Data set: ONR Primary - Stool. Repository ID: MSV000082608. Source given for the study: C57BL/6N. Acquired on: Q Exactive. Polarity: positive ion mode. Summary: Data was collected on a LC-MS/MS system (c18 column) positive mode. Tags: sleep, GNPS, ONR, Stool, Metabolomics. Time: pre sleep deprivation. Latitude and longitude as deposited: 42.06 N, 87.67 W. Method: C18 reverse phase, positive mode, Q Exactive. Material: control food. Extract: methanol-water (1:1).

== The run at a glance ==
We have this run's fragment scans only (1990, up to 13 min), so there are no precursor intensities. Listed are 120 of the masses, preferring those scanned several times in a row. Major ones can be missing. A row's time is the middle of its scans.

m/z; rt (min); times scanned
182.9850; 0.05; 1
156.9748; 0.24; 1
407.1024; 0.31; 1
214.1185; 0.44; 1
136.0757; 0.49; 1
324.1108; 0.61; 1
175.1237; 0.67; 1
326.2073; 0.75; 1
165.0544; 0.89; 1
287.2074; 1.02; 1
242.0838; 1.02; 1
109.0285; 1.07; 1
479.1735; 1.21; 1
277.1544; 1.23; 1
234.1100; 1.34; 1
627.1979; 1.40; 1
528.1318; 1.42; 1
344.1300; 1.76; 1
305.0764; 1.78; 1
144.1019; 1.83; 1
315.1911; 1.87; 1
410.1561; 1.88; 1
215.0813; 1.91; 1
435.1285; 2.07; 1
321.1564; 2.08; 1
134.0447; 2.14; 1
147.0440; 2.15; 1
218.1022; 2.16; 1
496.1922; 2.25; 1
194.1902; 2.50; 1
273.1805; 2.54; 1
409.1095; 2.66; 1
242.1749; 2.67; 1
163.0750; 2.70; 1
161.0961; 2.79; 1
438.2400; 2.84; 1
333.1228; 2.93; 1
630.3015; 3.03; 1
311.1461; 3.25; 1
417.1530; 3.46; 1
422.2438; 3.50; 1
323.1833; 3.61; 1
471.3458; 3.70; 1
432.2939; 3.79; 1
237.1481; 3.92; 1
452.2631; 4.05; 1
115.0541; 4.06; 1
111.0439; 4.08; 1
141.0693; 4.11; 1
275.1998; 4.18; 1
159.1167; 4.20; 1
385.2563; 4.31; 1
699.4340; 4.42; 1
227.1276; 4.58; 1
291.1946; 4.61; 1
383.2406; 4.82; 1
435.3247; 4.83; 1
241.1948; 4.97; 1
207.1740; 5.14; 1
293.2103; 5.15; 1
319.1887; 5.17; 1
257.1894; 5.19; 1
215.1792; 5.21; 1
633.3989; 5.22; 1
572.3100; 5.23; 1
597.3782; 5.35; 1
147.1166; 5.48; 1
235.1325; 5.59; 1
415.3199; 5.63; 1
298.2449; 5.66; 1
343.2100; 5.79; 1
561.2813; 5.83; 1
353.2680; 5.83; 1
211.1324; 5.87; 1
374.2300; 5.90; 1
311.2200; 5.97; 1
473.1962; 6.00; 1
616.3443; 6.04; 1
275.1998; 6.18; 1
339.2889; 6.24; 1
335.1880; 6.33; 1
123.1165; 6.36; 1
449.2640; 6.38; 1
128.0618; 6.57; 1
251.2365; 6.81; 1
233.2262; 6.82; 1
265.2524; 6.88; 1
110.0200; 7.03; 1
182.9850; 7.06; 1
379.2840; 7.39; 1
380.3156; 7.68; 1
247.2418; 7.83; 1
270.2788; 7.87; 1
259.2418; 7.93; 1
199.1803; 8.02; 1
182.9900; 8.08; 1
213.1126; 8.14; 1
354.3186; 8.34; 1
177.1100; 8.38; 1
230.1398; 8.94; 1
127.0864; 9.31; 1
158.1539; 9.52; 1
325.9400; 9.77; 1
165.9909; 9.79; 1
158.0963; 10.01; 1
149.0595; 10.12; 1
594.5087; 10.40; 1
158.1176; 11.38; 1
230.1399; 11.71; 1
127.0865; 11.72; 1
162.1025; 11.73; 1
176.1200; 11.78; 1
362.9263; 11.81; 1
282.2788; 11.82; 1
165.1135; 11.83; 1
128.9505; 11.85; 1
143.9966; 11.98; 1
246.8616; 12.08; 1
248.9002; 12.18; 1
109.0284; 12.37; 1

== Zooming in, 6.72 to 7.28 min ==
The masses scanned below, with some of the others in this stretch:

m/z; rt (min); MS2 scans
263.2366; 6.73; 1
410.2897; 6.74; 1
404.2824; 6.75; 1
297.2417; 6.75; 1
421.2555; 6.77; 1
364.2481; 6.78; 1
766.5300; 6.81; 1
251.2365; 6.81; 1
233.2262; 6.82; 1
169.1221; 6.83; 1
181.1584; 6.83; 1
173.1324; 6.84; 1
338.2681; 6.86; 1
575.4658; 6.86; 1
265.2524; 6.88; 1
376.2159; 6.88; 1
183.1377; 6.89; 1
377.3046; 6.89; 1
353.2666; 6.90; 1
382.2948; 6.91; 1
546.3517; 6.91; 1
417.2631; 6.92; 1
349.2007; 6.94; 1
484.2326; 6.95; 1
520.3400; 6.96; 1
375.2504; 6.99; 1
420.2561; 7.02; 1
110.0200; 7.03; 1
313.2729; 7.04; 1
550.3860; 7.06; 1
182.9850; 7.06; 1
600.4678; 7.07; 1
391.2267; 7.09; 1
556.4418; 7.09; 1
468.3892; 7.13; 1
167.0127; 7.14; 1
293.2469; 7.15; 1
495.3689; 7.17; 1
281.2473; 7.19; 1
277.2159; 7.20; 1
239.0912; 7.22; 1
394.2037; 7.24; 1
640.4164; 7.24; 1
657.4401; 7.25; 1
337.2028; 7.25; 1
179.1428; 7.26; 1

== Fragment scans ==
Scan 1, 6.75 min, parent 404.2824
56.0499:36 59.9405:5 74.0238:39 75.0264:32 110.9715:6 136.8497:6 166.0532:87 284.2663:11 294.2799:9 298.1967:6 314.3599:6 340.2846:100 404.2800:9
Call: Ion C21H42NO4S+, likely [M+H]+ of C21H41NO4S; structure open. Confidence 0.98. Likely class: Carboxylic acids and derivatives.
Assigned peaks:
- 404.2800 C21H42NO4S+ (precursor)
- 340.2846 C20H38NO3+
- 294.2799 C19H36NO+
- 166.0532 C5H12NO3S+
- 75.0264 C3H7S+
- 74.0238 C2H4NO2+
- 56.0499 C3H6N+
Chance of each structure for C21H41NO4S [M+H]+:
- 2-(hexadecanoylamino)-4-methylsulfinylbutanoic acid, CCCCCCCCCCCCCCCC(=O)NC(CCS(C)=O)C(=O)O (in silico) (16%)
- something else (84%)

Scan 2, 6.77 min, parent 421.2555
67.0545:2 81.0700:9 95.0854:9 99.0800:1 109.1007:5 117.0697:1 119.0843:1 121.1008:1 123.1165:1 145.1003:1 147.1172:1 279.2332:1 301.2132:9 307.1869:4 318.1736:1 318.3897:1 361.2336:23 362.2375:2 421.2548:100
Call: Ion C22H38NaO6+, likely [M+Na]+ of C22H38O6; structure open. Confidence 0.98.
Assigned peaks:
- 421.2548 C22H38NaO6+ (precursor)
- 361.2336 C20H34NaO4+
- 307.1869 C16H28NaO4+
- 301.2132 C18H30NaO2+
- 147.1172 C11H15+
- 145.1003 C11H13+
- 123.1165 C9H15+
- 121.1008 C9H13+
- 117.0697 C9H9+
- 109.1007 C8H13+
- 99.0800 C6H11O+
- 95.0854 C7H11+
- 81.0700 C6H9+
- 67.0545 C5H7+

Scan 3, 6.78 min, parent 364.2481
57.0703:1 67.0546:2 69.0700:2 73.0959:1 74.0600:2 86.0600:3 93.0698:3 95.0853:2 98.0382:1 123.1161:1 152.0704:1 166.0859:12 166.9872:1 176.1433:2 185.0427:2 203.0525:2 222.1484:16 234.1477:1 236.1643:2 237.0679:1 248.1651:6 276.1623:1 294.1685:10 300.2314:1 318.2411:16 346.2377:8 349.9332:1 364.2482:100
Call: Ion C21H34NO4+, likely [M+H]+ of C21H33NO4; structure open. Confidence 0.75.
Assigned peaks:
- 364.2482 C21H34NO4+ (precursor)
- 346.2377 C21H32NO3+
- 318.2411 C20H32NO2+
- 300.2314 C20H30NO+
- 294.1685 C16H24NO4+
- 248.1651 C15H22NO2+
- 236.1643 C14H22NO2+
- 234.1477 C14H20NO2+
- 222.1484 C13H20NO2+
- 176.1433 C12H18N+
- 166.0859 C9H12NO2+
- 152.0704 C8H10NO2+
- 123.1161 C9H15+
- 95.0853 C7H11+
- 93.0698 C7H9+
- 86.0600 C4H8NO+
- 74.0600 C3H8NO+
- 69.0700 C5H9+
- 67.0546 C5H7+
- 57.0703 C4H9+

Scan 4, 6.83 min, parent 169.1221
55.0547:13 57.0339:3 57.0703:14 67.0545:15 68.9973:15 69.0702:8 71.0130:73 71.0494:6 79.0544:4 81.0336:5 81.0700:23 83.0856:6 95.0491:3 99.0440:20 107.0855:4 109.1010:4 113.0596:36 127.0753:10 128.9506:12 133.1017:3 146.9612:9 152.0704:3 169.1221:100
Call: Ion formula C10H17O2+; adduct and structure open. Confidence 1.00.
Assigned peaks:
- 169.1221 C10H17O2+ (precursor)
- 133.1017 C10H13+
- 127.0753 C7H11O2+
- 113.0596 C6H9O2+
- 109.1010 C8H13+
- 107.0855 C8H11+
- 99.0440 C5H7O2+
- 95.0491 C6H7O+
- 83.0856 C6H11+
- 81.0700 C6H9+
- 81.0336 C5H5O+
- 79.0544 C6H7+
- 71.0494 C4H7O+
- 71.0130 C3H3O2+
- 69.0702 C5H9+
- 68.9973 C3HO2+
- 67.0545 C5H7+
- 57.0703 C4H9+
- 57.0339 C3H5O+
- 55.0547 C4H7+

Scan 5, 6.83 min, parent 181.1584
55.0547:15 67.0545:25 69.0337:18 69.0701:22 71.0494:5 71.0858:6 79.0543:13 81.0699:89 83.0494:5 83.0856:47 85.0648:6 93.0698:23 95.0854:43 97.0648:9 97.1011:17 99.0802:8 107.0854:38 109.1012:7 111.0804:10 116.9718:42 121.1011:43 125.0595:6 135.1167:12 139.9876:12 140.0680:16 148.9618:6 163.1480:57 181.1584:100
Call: Ion formula C12H21O+; adduct and structure open. Confidence 1.00.
Assigned peaks:
- 181.1584 C12H21O+ (precursor)
- 163.1480 C12H19+
- 135.1167 C10H15+
- 121.1011 C9H13+
- 111.0804 C7H11O+
- 109.1012 C8H13+
- 107.0854 C8H11+
- 99.0802 C6H11O+
- 97.1011 C7H13+
- 97.0648 C6H9O+
- 95.0854 C7H11+
- 93.0698 C7H9+
- 85.0648 C5H9O+
- 83.0856 C6H11+
- 83.0494 C5H7O+
- 81.0699 C6H9+
- 79.0543 C6H7+
- 71.0858 C5H11+
- 71.0494 C4H7O+
- 69.0701 C5H9+
- 69.0337 C4H5O+
- 67.0545 C5H7+
- 55.0547 C4H7+

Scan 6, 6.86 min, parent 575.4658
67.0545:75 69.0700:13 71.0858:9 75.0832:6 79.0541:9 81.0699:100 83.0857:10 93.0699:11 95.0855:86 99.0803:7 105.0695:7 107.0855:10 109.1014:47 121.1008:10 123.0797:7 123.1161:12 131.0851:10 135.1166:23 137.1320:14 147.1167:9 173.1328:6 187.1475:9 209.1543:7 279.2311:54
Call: Best ion formula, uncertain: C36H63O5+. This ion alone may not settle the call. Confidence 0.85.
Assigned peaks:
- 279.2311 C18H31O2+
- 209.1543 C13H21O2+
- 187.1475 C14H19+
- 173.1328 C13H17+
- 147.1167 C11H15+
- 137.1320 C10H17+
- 135.1166 C10H15+
- 131.0851 C10H11+
- 123.1161 C9H15+
- 123.0797 C8H11O+
- 121.1008 C9H13+
- 109.1014 C8H13+
- 107.0855 C8H11+
- 105.0695 C8H9+
- 99.0803 C6H11O+
- 95.0855 C7H11+
- 93.0699 C7H9+
- 83.0857 C6H11+
- 81.0699 C6H9+
- 79.0541 C6H7+
- 71.0858 C5H11+
- 69.0700 C5H9+
- 67.0545 C5H7+

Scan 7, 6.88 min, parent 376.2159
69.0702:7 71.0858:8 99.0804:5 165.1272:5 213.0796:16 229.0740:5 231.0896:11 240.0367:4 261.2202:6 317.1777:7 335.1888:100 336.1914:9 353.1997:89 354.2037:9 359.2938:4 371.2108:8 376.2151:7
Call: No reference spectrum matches. No formula scored well. By mass alone: 99.0804 C6H11O+, 71.0858 C5H11+, 69.0702 C5H9+.

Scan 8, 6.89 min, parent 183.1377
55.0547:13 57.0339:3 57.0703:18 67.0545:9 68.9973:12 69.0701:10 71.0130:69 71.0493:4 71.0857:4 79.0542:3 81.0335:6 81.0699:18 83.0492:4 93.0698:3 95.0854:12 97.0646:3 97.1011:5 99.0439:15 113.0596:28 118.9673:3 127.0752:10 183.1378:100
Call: Ion formula C11H19O2+; adduct and structure open. Confidence 1.00.
Assigned peaks:
- 183.1378 C11H19O2+ (precursor)
- 127.0752 C7H11O2+
- 113.0596 C6H9O2+
- 99.0439 C5H7O2+
- 97.1011 C7H13+
- 97.0646 C6H9O+
- 95.0854 C7H11+
- 93.0698 C7H9+
- 83.0492 C5H7O+
- 81.0699 C6H9+
- 81.0335 C5H5O+
- 79.0542 C6H7+
- 71.0857 C5H11+
- 71.0493 C4H7O+
- 71.0130 C3H3O2+
- 69.0701 C5H9+
- 68.9973 C3HO2+
- 67.0545 C5H7+
- 57.0703 C4H9+
- 57.0339 C3H5O+
- 55.0547 C4H7+

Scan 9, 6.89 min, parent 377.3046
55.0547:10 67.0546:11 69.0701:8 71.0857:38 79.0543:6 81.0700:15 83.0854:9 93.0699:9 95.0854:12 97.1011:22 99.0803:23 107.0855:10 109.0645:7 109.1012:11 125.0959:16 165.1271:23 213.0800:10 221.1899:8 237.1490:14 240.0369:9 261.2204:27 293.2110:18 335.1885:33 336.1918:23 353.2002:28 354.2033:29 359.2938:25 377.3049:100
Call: Ion formula C24H41O3+; adduct and structure open. Confidence 0.96.
Assigned peaks:
- 377.3049 C24H41O3+ (precursor)
- 359.2938 C24H39O2+
- 293.2110 C18H29O3+
- 261.2204 C18H29O+
- 237.1490 C14H21O3+
- 221.1899 C15H25O+
- 165.1271 C11H17O+
- 125.0959 C8H13O+
- 109.1012 C8H13+
- 109.0645 C7H9O+
- 107.0855 C8H11+
- 99.0803 C6H11O+
- 97.1011 C7H13+
- 95.0854 C7H11+
- 93.0699 C7H9+
- 83.0854 C6H11+
- 81.0700 C6H9+
- 79.0543 C6H7+
- 71.0857 C5H11+
- 69.0701 C5H9+
- 67.0546 C5H7+
- 55.0547 C4H7+

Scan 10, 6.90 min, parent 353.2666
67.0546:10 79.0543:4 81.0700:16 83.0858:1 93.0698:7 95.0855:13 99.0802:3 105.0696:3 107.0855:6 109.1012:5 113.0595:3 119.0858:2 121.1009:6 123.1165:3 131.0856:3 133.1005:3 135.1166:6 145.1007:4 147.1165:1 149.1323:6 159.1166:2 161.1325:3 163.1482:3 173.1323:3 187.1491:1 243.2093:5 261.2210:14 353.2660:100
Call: [M+H]+ of MG 18:3, C21H36O4; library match, given at the level the spectrum supports.
Assigned peaks:
- 353.2660 C21H37O4+ (precursor)
- 261.2210 C18H29O+
- 173.1323 C13H17+
- 163.1482 C12H19+
- 161.1325 C12H17+
- 159.1166 C12H15+
- 149.1323 C11H17+
- 147.1165 C11H15+
- 145.1007 C11H13+
- 135.1166 C10H15+
- 133.1005 C10H13+
- 131.0856 C10H11+
- 123.1165 C9H15+
- 121.1009 C9H13+
- 119.0858 C9H11+
- 109.1012 C8H13+
- 107.0855 C8H11+
- 105.0696 C8H9+
- 99.0802 C6H11O+
- 95.0855 C7H11+
- 93.0698 C7H9+
- 83.0858 C6H11+
- 81.0700 C6H9+
- 79.0543 C6H7+
- 67.0546 C5H7+

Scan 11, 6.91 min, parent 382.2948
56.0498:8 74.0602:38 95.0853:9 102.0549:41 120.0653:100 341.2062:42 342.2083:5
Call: Ion formula C22H40NO4+; adduct and structure open. Confidence 1.00.
Assigned peaks:
- 120.0653 C4H10NO3+
- 102.0549 C4H8NO2+
- 95.0853 C7H11+
- 74.0602 C3H8NO+
- 56.0498 C3H6N+

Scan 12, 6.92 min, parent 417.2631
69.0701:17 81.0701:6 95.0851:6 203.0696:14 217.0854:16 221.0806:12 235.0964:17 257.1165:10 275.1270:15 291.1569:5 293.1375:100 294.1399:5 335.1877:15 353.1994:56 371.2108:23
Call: Ion C25H37O5+, likely [M+H]+ of C25H36O5; structure open. Confidence 0.88.
Assigned peaks:
- 293.1375 C16H21O5+
- 275.1270 C16H19O4+
- 257.1165 C16H17O3+
- 235.0964 C13H15O4+
- 221.0806 C12H13O4+
- 217.0854 C13H13O3+
- 203.0696 C12H11O3+
- 95.0851 C7H11+
- 81.0701 C6H9+
- 69.0701 C5H9+
Chance of each structure for C25H36O5 [M+H]+:
- Colupox a, CC(C)=CCC1(CC=C(C)C)C(=O)C(C(=O)C(C)C)=C2OC(C(C)(C)O)CC2=C1O (53%)
- CC(C)=CCC1=C2OC(C(C)(C)O)CC2(CC=C(C)C)C(=O)C(C(=O)C(C)C)=C1O (7%)
- Colupox b, CC(C)=CCC12CC(C(C)C)OC1=C(CC1OC1(C)C)C(O)=C(C(=O)C(C)C)C2=O (3%)
- something else (37%)

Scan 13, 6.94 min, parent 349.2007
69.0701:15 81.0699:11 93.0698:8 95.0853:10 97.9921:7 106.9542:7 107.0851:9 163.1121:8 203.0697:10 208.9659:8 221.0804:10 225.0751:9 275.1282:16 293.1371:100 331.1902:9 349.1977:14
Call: Ion C20H29O5+, likely [M+H]+ of C20H28O5; structure open. Confidence 0.71.
Assigned peaks:
- 349.1977 C20H29O5+ (precursor)
- 331.1902 C20H27O4+
- 293.1371 C16H21O5+
- 275.1282 C16H19O4+
- 225.0751 C11H13O5+
- 221.0804 C12H13O4+
- 203.0697 C12H11O3+
- 163.1121 C11H15O+
- 107.0851 C8H11+
- 95.0853 C7H11+
- 93.0698 C7H9+
- 81.0699 C6H9+
- 69.0701 C5H9+
Chance of each structure for C20H28O5 [M+H]+:
- CCCC(=O)C1=C(O)C(CC=C(C)C)=C(O)C(O)(CC=C(C)C)C1=O (22%)
- Isocohumulone, CC(C)=CCC(=O)C1(O)C(O)=C(C(=O)C(C)C)C(=O)C1CC=C(C)C (13%)
- something else (65%)

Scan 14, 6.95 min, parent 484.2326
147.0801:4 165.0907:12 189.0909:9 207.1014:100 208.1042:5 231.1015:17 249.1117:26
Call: Formula only (level 4): ion C27H34NO7+; adduct uncertain.
Assigned peaks:
- 249.1117 C14H17O4+
- 231.1015 C14H15O3+
- 207.1014 C12H15O3+
- 189.0909 C12H13O2+
- 165.0907 C10H13O2+
- 147.0801 C10H11O+

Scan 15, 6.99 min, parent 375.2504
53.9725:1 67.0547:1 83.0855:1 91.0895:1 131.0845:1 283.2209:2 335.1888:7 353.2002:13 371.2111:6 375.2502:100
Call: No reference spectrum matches. No formula scored well. By mass alone: 83.0855 C6H11+, 67.0547 C5H7+.

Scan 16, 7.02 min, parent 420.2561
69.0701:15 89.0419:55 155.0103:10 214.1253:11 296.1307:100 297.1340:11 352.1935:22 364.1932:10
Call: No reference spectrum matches. Ranked ion formulas (unconfirmed): C24H38NO3S+ 0.80. If right, neutral C24H37NO3S, [M+H]+. Under C24H38NO3S+: fragment formulas: 364.1932 C20H30NO3S+, 352.1935 C19H30NO3S+, 296.1307 C15H22NO3S+, 214.1253 C11H20NOS+, 89.0419 C4H9S+, 69.0701 C5H9+. Neutral losses: C4H8 to 364.1932, C5H8 to 352.1935.

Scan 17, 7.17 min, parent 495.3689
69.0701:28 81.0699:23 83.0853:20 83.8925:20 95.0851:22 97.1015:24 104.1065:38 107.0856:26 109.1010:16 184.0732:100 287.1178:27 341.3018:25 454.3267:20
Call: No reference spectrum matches. No formula scored well. By mass alone: 109.1010 C8H13+, 107.0856 C8H11+, 104.1065 C5H14NO+, 97.1015 C7H13+, 95.0851 C7H11+, 83.0853 C6H11+, 81.0699 C6H9+, 69.0701 C5H9+.

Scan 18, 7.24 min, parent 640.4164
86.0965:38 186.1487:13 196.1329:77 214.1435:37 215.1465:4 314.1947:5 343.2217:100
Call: [M+H]+ of C33H57N3O9, probably Enniatin B, CC(C)C1OC(=O)C(C(C)C)N(C)C(=O)C(C(C)C)OC(=O)C(C(C)C)N(C)C(=O)C(C(C)C)OC(=O)C(C(C)C)N(C)C1=O. Confidence 0.86. Likely class: Peptidomimetics.
Assigned peaks:
- 343.2217 C17H31N2O5+
- 314.1947 C16H28NO5+
- 214.1435 C11H20NO3+
- 196.1329 C11H18NO2+
- 186.1487 C10H20NO2+
- 86.0965 C5H12N+
Chance of each structure for C33H57N3O9 [M+H]+:
- Enniatin B, CC(C)C1OC(=O)C(C(C)C)N(C)C(=O)C(C(C)C)OC(=O)C(C(C)C)N(C)C(=O)C(C(C)C)OC(=O)C(C(C)C)N(C)C1=O (86%)
- something else (14%)

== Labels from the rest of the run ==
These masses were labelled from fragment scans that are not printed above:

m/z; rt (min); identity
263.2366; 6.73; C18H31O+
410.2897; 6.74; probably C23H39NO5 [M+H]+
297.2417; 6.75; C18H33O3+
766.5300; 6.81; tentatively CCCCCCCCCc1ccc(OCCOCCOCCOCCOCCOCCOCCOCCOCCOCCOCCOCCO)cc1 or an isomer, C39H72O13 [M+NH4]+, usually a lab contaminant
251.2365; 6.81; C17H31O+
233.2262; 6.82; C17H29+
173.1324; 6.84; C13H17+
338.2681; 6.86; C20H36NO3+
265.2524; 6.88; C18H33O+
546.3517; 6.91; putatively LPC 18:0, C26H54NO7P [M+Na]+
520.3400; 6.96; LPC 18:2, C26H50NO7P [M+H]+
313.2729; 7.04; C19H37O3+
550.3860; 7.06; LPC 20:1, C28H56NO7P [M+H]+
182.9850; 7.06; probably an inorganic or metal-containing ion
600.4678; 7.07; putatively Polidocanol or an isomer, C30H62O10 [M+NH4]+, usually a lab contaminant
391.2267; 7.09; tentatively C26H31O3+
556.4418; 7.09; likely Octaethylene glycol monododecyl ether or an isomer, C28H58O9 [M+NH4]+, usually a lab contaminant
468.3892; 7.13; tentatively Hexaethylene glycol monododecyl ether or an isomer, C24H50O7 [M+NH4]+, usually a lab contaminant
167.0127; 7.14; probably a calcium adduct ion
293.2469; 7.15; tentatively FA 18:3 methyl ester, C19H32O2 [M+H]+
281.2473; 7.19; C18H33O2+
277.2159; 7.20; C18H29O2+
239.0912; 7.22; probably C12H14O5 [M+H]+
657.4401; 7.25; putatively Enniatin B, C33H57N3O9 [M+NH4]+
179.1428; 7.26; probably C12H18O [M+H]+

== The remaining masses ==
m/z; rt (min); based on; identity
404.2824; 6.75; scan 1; probably C21H41NO4S [M+H]+
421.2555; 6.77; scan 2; probably C22H38O6 [M+Na]+
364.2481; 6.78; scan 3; probably C21H33NO4 [M+H]+
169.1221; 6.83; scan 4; C10H17O2+
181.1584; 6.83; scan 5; C12H21O+
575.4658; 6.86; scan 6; tentatively C36H63O5+
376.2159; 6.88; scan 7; unassigned
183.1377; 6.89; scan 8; C11H19O2+
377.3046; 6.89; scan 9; C24H41O3+
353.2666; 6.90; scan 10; putatively MG 18:3, C21H36O4 [M+H]+
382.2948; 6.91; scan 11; C22H40NO4+
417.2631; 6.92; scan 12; probably C25H36O5 [M+H]+
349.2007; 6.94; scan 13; probably C20H28O5 [M+H]+
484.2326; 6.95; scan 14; C27H34NO7+
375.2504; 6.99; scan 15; unassigned
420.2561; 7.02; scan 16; unassigned
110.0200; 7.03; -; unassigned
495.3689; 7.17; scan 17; unassigned
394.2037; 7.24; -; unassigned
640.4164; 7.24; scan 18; likely Enniatin B, C33H57N3O9 [M+H]+
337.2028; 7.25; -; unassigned